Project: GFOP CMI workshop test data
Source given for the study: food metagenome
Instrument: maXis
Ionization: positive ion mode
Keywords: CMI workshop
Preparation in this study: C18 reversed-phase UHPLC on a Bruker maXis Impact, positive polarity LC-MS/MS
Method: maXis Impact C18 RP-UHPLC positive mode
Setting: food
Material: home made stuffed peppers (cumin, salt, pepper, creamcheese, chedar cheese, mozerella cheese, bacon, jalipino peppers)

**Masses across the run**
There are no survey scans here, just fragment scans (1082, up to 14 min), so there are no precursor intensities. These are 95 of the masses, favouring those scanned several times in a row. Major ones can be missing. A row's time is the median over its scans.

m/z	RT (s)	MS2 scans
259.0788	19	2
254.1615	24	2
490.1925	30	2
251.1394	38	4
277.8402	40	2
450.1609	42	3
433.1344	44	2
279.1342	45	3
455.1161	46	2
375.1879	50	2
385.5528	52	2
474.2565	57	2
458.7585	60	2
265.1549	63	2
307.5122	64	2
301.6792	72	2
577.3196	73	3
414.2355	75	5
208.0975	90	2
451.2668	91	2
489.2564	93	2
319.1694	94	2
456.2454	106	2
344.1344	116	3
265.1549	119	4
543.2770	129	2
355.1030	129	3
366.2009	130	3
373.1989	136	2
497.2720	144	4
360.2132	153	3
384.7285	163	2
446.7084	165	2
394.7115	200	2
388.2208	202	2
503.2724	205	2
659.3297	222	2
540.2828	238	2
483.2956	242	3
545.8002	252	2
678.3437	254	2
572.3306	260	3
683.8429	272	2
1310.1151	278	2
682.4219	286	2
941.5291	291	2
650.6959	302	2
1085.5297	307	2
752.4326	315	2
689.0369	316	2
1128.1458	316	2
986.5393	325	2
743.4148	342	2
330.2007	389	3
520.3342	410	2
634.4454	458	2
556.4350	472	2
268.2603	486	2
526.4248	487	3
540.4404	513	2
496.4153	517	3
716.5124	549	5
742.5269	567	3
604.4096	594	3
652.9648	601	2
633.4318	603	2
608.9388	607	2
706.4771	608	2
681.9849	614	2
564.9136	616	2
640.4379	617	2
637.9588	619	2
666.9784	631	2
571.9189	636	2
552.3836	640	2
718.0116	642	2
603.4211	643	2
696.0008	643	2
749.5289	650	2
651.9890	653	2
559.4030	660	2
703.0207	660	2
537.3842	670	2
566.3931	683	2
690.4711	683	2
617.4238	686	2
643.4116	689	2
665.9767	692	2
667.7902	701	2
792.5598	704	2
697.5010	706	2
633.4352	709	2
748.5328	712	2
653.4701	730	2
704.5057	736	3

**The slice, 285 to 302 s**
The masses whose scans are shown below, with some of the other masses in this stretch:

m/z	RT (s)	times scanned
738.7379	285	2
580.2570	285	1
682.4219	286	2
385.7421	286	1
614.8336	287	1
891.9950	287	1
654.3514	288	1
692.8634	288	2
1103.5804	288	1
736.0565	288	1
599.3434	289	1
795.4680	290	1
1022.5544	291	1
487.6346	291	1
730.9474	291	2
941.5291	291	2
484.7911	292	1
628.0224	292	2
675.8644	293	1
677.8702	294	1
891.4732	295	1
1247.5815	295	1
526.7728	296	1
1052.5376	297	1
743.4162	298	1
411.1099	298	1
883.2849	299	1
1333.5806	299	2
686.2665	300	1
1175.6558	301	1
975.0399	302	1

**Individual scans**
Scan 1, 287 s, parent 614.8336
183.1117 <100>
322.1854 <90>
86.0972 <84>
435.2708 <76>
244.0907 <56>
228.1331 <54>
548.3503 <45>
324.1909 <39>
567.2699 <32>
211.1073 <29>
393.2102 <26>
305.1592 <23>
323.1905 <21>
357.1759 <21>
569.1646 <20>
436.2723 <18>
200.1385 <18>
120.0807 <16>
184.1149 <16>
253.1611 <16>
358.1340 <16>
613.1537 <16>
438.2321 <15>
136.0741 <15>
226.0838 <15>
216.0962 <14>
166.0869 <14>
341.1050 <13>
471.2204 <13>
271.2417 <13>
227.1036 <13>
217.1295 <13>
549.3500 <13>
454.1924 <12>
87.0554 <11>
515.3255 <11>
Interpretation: Small ions: 87.0554 C3H7N2O+, 86.0972 C5H12N+.

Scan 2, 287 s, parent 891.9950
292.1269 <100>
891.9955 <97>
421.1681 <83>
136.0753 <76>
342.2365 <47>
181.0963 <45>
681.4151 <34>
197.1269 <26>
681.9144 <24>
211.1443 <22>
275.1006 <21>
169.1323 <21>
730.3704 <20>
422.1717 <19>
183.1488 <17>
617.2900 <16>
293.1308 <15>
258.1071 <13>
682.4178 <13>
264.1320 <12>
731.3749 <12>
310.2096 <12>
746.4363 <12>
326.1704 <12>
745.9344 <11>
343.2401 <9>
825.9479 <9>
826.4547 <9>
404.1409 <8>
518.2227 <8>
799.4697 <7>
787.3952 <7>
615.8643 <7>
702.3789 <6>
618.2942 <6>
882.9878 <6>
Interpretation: Mass differences fit C6H10O4 to 745.9344.

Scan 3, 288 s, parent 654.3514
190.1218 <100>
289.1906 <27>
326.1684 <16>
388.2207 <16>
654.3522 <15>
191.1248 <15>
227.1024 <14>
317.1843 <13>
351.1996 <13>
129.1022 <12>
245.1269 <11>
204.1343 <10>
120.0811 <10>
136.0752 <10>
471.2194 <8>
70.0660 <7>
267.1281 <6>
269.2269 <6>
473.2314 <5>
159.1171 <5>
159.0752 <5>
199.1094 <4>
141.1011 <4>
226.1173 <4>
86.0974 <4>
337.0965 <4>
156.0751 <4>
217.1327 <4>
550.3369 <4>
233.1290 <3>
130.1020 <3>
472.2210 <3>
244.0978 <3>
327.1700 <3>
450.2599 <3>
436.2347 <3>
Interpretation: Small ions: 120.0811 C8H10N+, 70.0660 C4H8N+.

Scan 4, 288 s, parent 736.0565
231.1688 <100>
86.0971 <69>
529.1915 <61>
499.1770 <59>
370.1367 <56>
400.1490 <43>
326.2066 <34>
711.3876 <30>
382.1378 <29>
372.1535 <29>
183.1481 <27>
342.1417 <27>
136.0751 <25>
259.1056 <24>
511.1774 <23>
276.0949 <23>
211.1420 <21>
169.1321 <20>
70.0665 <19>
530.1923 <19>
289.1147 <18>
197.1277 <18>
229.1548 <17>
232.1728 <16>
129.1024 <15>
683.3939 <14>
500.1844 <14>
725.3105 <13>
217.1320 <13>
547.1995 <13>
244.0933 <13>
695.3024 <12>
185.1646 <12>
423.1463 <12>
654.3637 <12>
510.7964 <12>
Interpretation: Small ions: 86.0971 C5H12N+, 70.0665 C4H8N+.

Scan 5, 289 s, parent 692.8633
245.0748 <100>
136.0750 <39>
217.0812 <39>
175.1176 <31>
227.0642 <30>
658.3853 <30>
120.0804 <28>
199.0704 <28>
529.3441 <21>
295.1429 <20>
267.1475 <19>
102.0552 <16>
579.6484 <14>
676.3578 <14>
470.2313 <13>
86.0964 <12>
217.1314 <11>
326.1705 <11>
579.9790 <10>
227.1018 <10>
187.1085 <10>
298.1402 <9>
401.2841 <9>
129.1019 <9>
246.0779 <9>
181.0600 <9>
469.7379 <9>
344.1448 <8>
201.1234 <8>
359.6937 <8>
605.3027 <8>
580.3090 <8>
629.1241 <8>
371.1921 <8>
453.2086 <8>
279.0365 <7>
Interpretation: Small ions: 102.0552 C4H8NO2+, 86.0964 C5H12N+.

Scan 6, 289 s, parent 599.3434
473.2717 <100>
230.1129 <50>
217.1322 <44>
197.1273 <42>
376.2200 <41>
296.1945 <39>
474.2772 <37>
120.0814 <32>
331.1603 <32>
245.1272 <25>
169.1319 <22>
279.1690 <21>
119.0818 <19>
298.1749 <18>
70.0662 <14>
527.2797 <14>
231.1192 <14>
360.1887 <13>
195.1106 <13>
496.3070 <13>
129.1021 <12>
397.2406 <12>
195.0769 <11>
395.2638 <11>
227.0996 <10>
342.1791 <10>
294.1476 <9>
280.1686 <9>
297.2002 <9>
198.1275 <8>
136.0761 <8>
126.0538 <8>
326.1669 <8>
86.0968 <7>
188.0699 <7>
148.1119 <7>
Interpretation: Small ions: 120.0814 C8H10N+, 86.0968 C5H12N+, 70.0662 C4H8N+.

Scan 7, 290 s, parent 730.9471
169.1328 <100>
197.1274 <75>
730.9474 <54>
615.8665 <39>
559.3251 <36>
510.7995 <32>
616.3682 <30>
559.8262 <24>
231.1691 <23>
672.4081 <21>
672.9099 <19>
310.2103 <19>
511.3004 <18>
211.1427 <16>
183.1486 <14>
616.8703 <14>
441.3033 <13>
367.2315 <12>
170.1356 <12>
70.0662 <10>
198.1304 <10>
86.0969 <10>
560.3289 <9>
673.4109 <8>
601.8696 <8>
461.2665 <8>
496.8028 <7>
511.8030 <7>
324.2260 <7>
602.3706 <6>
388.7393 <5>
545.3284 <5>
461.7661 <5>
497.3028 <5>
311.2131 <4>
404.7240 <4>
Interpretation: Small ions: 86.0969 C5H12N+, 70.0662 C4H8N+.

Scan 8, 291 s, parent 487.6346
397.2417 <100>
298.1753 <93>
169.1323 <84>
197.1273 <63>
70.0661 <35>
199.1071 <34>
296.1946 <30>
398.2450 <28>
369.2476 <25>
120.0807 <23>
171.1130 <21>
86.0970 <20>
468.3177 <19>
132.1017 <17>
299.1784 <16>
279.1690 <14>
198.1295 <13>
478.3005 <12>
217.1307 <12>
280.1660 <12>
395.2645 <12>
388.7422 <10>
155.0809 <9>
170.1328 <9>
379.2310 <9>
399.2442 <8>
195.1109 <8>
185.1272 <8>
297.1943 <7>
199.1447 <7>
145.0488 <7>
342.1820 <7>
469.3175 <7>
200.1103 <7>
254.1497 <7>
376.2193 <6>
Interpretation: Small ions: 86.0970 C5H12N+, 70.0661 C4H8N+.

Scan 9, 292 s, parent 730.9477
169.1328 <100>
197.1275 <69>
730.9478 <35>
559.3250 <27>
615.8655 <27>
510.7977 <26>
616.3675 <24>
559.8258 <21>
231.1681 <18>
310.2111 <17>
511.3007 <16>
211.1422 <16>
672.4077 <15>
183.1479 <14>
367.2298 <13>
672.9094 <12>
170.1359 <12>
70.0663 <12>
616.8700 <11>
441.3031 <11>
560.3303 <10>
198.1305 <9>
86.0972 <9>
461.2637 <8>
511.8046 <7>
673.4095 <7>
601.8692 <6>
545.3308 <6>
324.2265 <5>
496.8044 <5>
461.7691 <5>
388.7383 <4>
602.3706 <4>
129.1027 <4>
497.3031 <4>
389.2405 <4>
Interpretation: Small ions: 86.0972 C5H12N+, 70.0663 C4H8N+.

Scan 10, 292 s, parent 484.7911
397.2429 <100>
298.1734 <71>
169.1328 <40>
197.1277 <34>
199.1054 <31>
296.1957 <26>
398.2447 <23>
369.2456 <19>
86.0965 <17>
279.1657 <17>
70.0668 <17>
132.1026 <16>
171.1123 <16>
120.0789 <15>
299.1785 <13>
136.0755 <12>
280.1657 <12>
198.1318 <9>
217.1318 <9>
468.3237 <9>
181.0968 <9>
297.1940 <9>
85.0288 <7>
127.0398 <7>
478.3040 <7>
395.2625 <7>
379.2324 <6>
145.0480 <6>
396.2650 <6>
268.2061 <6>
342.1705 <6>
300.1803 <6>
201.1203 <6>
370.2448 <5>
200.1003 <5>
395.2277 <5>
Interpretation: Small ions: 86.0965 C5H12N+, 85.0288 C4H5O2+, 70.0668 C4H8N+.

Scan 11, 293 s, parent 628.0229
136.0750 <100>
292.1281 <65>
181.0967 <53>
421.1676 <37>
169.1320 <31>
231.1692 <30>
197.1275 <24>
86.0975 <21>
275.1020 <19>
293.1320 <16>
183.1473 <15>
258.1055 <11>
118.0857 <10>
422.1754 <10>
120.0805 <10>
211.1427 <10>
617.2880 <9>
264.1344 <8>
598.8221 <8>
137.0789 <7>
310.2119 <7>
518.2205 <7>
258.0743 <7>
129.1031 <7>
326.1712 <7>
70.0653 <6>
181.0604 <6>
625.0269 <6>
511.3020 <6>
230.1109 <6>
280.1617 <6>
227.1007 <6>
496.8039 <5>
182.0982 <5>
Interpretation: Small ions: 118.0857 C5H12NO2+, 86.0975 C5H12N+, 70.0653 C4H8N+.

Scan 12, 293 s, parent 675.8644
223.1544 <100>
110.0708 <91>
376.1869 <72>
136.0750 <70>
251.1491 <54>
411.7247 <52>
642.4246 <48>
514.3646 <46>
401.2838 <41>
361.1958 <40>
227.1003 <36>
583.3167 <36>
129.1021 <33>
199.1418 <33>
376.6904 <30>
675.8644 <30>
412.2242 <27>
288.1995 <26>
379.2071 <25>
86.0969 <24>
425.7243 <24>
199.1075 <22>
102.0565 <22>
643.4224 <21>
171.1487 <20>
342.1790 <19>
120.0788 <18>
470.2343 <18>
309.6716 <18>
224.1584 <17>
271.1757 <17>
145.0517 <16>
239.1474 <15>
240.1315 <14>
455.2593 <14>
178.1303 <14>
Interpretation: Small ions: 102.0565 C4H8NO2+, 86.0969 C5H12N+.

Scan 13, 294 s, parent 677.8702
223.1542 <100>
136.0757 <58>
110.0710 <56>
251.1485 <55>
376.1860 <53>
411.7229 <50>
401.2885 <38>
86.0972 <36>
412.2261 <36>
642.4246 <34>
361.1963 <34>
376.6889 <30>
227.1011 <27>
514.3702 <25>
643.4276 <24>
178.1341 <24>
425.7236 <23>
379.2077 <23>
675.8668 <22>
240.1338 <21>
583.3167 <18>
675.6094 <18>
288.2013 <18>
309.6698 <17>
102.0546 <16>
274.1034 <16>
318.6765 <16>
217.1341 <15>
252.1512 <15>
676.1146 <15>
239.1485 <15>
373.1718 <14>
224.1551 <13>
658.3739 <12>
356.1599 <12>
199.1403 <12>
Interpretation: Small ions: 102.0546 C4H8NO2+, 86.0972 C5H12N+.

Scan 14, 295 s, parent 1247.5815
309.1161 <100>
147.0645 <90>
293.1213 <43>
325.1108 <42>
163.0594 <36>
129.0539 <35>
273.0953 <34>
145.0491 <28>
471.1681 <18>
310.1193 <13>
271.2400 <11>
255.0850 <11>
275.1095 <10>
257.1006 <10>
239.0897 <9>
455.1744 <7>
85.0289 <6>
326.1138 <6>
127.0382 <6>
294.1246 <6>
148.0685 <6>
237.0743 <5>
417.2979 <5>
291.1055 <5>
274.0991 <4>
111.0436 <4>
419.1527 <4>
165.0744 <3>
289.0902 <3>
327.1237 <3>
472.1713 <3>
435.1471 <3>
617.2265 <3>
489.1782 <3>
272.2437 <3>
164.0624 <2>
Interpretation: Tentatively C=CC(C)(CCC=C(C)CCC=C(C)CCC=C(C)COC1OC(COC2OC(C)C(O)C(O)C2O)C(OC2OC(C)C(OC3OC(CO)C(O)C(O)C3O)C(O)C2O)C(O)C1O)OC1OC(CO)C(O)C(O)C1OC1OC(CO)C(O)C(O)C1O or a related isomer (C56H94O30, [M+H]+). Class: Prenol lipids.
Assigned peaks:
m/z 85.0289 C4H5O2+
m/z 111.0436 C6H7O2+
m/z 127.0382 C6H7O3+
m/z 129.0539 C6H9O3+
m/z 145.0491 C6H9O4+
m/z 147.0645 C6H11O4+
m/z 163.0594 C6H11O5+
m/z 237.0743 C12H13O5+
m/z 239.0897 C12H15O5+
m/z 255.0850 C12H15O6+
m/z 257.1006 C12H17O6+
m/z 271.2400 C20H31+
m/z 273.0953 C12H17O7+
m/z 275.1095 C19H15O2+
m/z 291.1055 C12H19O8+
m/z 293.1213 C12H21O8+
m/z 309.1161 C12H21O9+
m/z 417.2979 C26H41O4+

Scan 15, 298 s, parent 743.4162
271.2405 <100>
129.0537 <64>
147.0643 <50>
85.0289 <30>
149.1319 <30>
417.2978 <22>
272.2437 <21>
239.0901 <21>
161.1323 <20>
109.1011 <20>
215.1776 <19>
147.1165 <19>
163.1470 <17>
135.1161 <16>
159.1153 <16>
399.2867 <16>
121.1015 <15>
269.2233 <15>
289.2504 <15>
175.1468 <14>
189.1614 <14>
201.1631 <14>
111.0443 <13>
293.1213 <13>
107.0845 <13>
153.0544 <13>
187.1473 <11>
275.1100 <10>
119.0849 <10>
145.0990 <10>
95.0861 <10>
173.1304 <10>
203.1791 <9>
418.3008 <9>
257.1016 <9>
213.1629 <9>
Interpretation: Likely formula C38H62O14 ([M+H]+, ion C38H63O14+). Class: Prenol lipids.
Assigned peaks:
m/z 85.0289 C4H5O2+
m/z 95.0861 C7H11+
m/z 107.0845 C8H11+
m/z 109.1011 C8H13+
m/z 111.0443 C6H7O2+
m/z 119.0849 C9H11+
m/z 121.1015 C9H13+
m/z 129.0537 C6H9O3+
m/z 135.1161 C10H15+
m/z 147.0643 C6H11O4+
m/z 147.1165 C11H15+
m/z 149.1319 C11H17+
m/z 153.0544 C8H9O3+
m/z 161.1323 C12H17+
m/z 163.1470 C12H19+
m/z 187.1473 C14H19+
m/z 201.1631 C15H21+
m/z 203.1791 C15H23+
m/z 213.1629 C16H21+
m/z 239.0901 C12H15O5+
m/z 257.1016 C12H17O6+
m/z 271.2405 C20H31+
m/z 293.1213 C12H21O8+
m/z 399.2867 C26H39O3+
m/z 417.2978 C26H41O4+

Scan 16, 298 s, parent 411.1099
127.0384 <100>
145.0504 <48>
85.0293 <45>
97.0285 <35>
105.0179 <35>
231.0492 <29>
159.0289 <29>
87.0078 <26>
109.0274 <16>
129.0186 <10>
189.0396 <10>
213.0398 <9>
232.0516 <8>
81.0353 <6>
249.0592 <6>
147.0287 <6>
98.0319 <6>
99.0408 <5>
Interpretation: Ion formula probably C15H23O13+.
Assigned peaks:
m/z 85.0293 C4H5O2+
m/z 87.0078 C3H3O3+
m/z 97.0285 C5H5O2+
m/z 105.0179 C3H5O4+
m/z 109.0274 C6H5O2+
m/z 127.0384 C6H7O3+
m/z 129.0186 C5H5O4+
m/z 145.0504 C6H9O4+
m/z 147.0287 C5H7O5+
m/z 159.0289 C6H7O5+
m/z 189.0396 C7H9O6+
m/z 213.0398 C9H9O6+
m/z 231.0492 C9H11O7+
m/z 249.0592 C9H13O8+
Ranked candidates for C15H24O14 [M+H-H2O]+:
O=C(O)CC(=O)OCC1OC(OC2C(CO)OC(O)C(O)C2O)C(O)C(O)C1O (in silico) 11%
O=C(O)CC(=O)OCC1OC(OCC2OC(O)C(O)C(O)C2O)C(O)C(O)C1O (in silico) 6%
none of these 83%

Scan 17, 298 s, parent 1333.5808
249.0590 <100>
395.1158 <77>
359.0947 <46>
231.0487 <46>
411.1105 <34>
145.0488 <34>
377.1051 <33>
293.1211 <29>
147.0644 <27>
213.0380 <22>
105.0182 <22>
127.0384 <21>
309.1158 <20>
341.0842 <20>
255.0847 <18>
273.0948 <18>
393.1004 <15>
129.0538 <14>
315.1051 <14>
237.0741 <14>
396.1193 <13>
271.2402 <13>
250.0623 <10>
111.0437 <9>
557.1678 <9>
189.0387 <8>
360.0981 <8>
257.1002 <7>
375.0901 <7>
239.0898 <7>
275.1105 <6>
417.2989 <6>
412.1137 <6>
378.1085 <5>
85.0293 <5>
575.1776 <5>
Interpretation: Small ions: 105.0182 C3H5O4+, 85.0293 C4H5O2+.

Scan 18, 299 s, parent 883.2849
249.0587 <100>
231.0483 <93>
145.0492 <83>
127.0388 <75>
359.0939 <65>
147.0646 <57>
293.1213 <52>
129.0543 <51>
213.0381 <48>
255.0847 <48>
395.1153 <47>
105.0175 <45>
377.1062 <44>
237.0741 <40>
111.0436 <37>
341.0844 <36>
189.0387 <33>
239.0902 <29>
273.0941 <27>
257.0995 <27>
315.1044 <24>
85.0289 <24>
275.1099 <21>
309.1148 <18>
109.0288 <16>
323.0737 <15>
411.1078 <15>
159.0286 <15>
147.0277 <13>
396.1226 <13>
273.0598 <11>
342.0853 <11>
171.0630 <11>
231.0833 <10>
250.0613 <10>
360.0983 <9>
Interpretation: Ion formula probably C33H55O27+.
Assigned peaks:
m/z 85.0289 C4H5O2+
m/z 105.0175 C3H5O4+
m/z 109.0288 C6H5O2+
m/z 111.0436 C6H7O2+
m/z 127.0388 C6H7O3+
m/z 129.0543 C6H9O3+
m/z 145.0492 C6H9O4+
m/z 147.0277 C5H7O5+
m/z 147.0646 C6H11O4+
m/z 159.0286 C6H7O5+
m/z 189.0387 C7H9O6+
m/z 213.0381 C9H9O6+
m/z 231.0483 C9H11O7+
m/z 237.0741 C12H13O5+
m/z 239.0902 C12H15O5+
m/z 249.0587 C9H13O8+
m/z 255.0847 C12H15O6+
m/z 273.0598 C11H13O8+
m/z 273.0941 C19H13O2+
m/z 275.1099 C19H15O2+
m/z 293.1213 C12H21O8+
m/z 309.1148 C19H17O4+
m/z 315.1044 C21H15O3+
m/z 359.0939 C22H15O5+
m/z 395.1153 C22H19O7+
m/z 411.1078 C22H19O8+

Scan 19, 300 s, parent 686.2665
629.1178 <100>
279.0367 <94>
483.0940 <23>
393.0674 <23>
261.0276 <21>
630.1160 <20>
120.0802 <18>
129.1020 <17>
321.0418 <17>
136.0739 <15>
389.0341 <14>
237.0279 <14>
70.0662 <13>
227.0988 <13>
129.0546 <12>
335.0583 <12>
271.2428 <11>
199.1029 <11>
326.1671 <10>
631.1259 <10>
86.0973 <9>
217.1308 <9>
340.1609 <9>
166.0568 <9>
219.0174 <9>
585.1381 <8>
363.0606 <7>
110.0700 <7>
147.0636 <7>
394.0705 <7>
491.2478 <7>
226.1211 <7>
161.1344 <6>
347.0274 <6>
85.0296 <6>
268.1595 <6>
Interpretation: Small ions: 86.0973 C5H12N+, 85.0296 C4H5O2+, 70.0662 C4H8N+.

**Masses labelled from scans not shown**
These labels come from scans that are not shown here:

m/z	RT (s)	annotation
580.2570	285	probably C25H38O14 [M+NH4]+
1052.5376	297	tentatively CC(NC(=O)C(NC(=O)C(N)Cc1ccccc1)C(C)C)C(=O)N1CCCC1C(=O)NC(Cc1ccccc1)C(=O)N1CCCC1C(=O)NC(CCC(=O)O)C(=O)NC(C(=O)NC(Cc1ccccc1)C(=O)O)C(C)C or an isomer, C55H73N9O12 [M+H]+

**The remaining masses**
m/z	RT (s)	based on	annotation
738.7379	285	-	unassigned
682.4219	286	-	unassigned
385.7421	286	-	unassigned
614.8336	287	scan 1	unassigned
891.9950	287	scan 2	unassigned
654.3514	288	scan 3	unassigned
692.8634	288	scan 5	unassigned
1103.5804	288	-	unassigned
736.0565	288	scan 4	unassigned
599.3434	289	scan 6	unassigned
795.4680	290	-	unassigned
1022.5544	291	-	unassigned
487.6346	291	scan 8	unassigned
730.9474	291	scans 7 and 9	unassigned
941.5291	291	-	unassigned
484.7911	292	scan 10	unassigned
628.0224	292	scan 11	unassigned
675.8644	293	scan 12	unassigned
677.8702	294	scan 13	unassigned
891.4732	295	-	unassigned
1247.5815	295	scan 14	tentatively C=CC(C)(CCC=C(C)CCC=C(C)CCC=C(C)COC1OC(COC2OC(C)C(O)C(O)C2O)C(OC2OC(C)C(OC3OC(CO)C(O)C(O)C3O)C(O)C2O)C(O)C1O)OC1OC(CO)C(O)C(O)C1OC1OC(CO)C(O)C(O)C1O or an isomer, C56H94O30 [M+H]+
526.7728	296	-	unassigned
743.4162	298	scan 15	probably C38H62O14 [M+H]+
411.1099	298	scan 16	tentatively C15H23O13+
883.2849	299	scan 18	tentatively C33H55O27+
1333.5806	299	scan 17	unassigned
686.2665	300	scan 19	unassigned
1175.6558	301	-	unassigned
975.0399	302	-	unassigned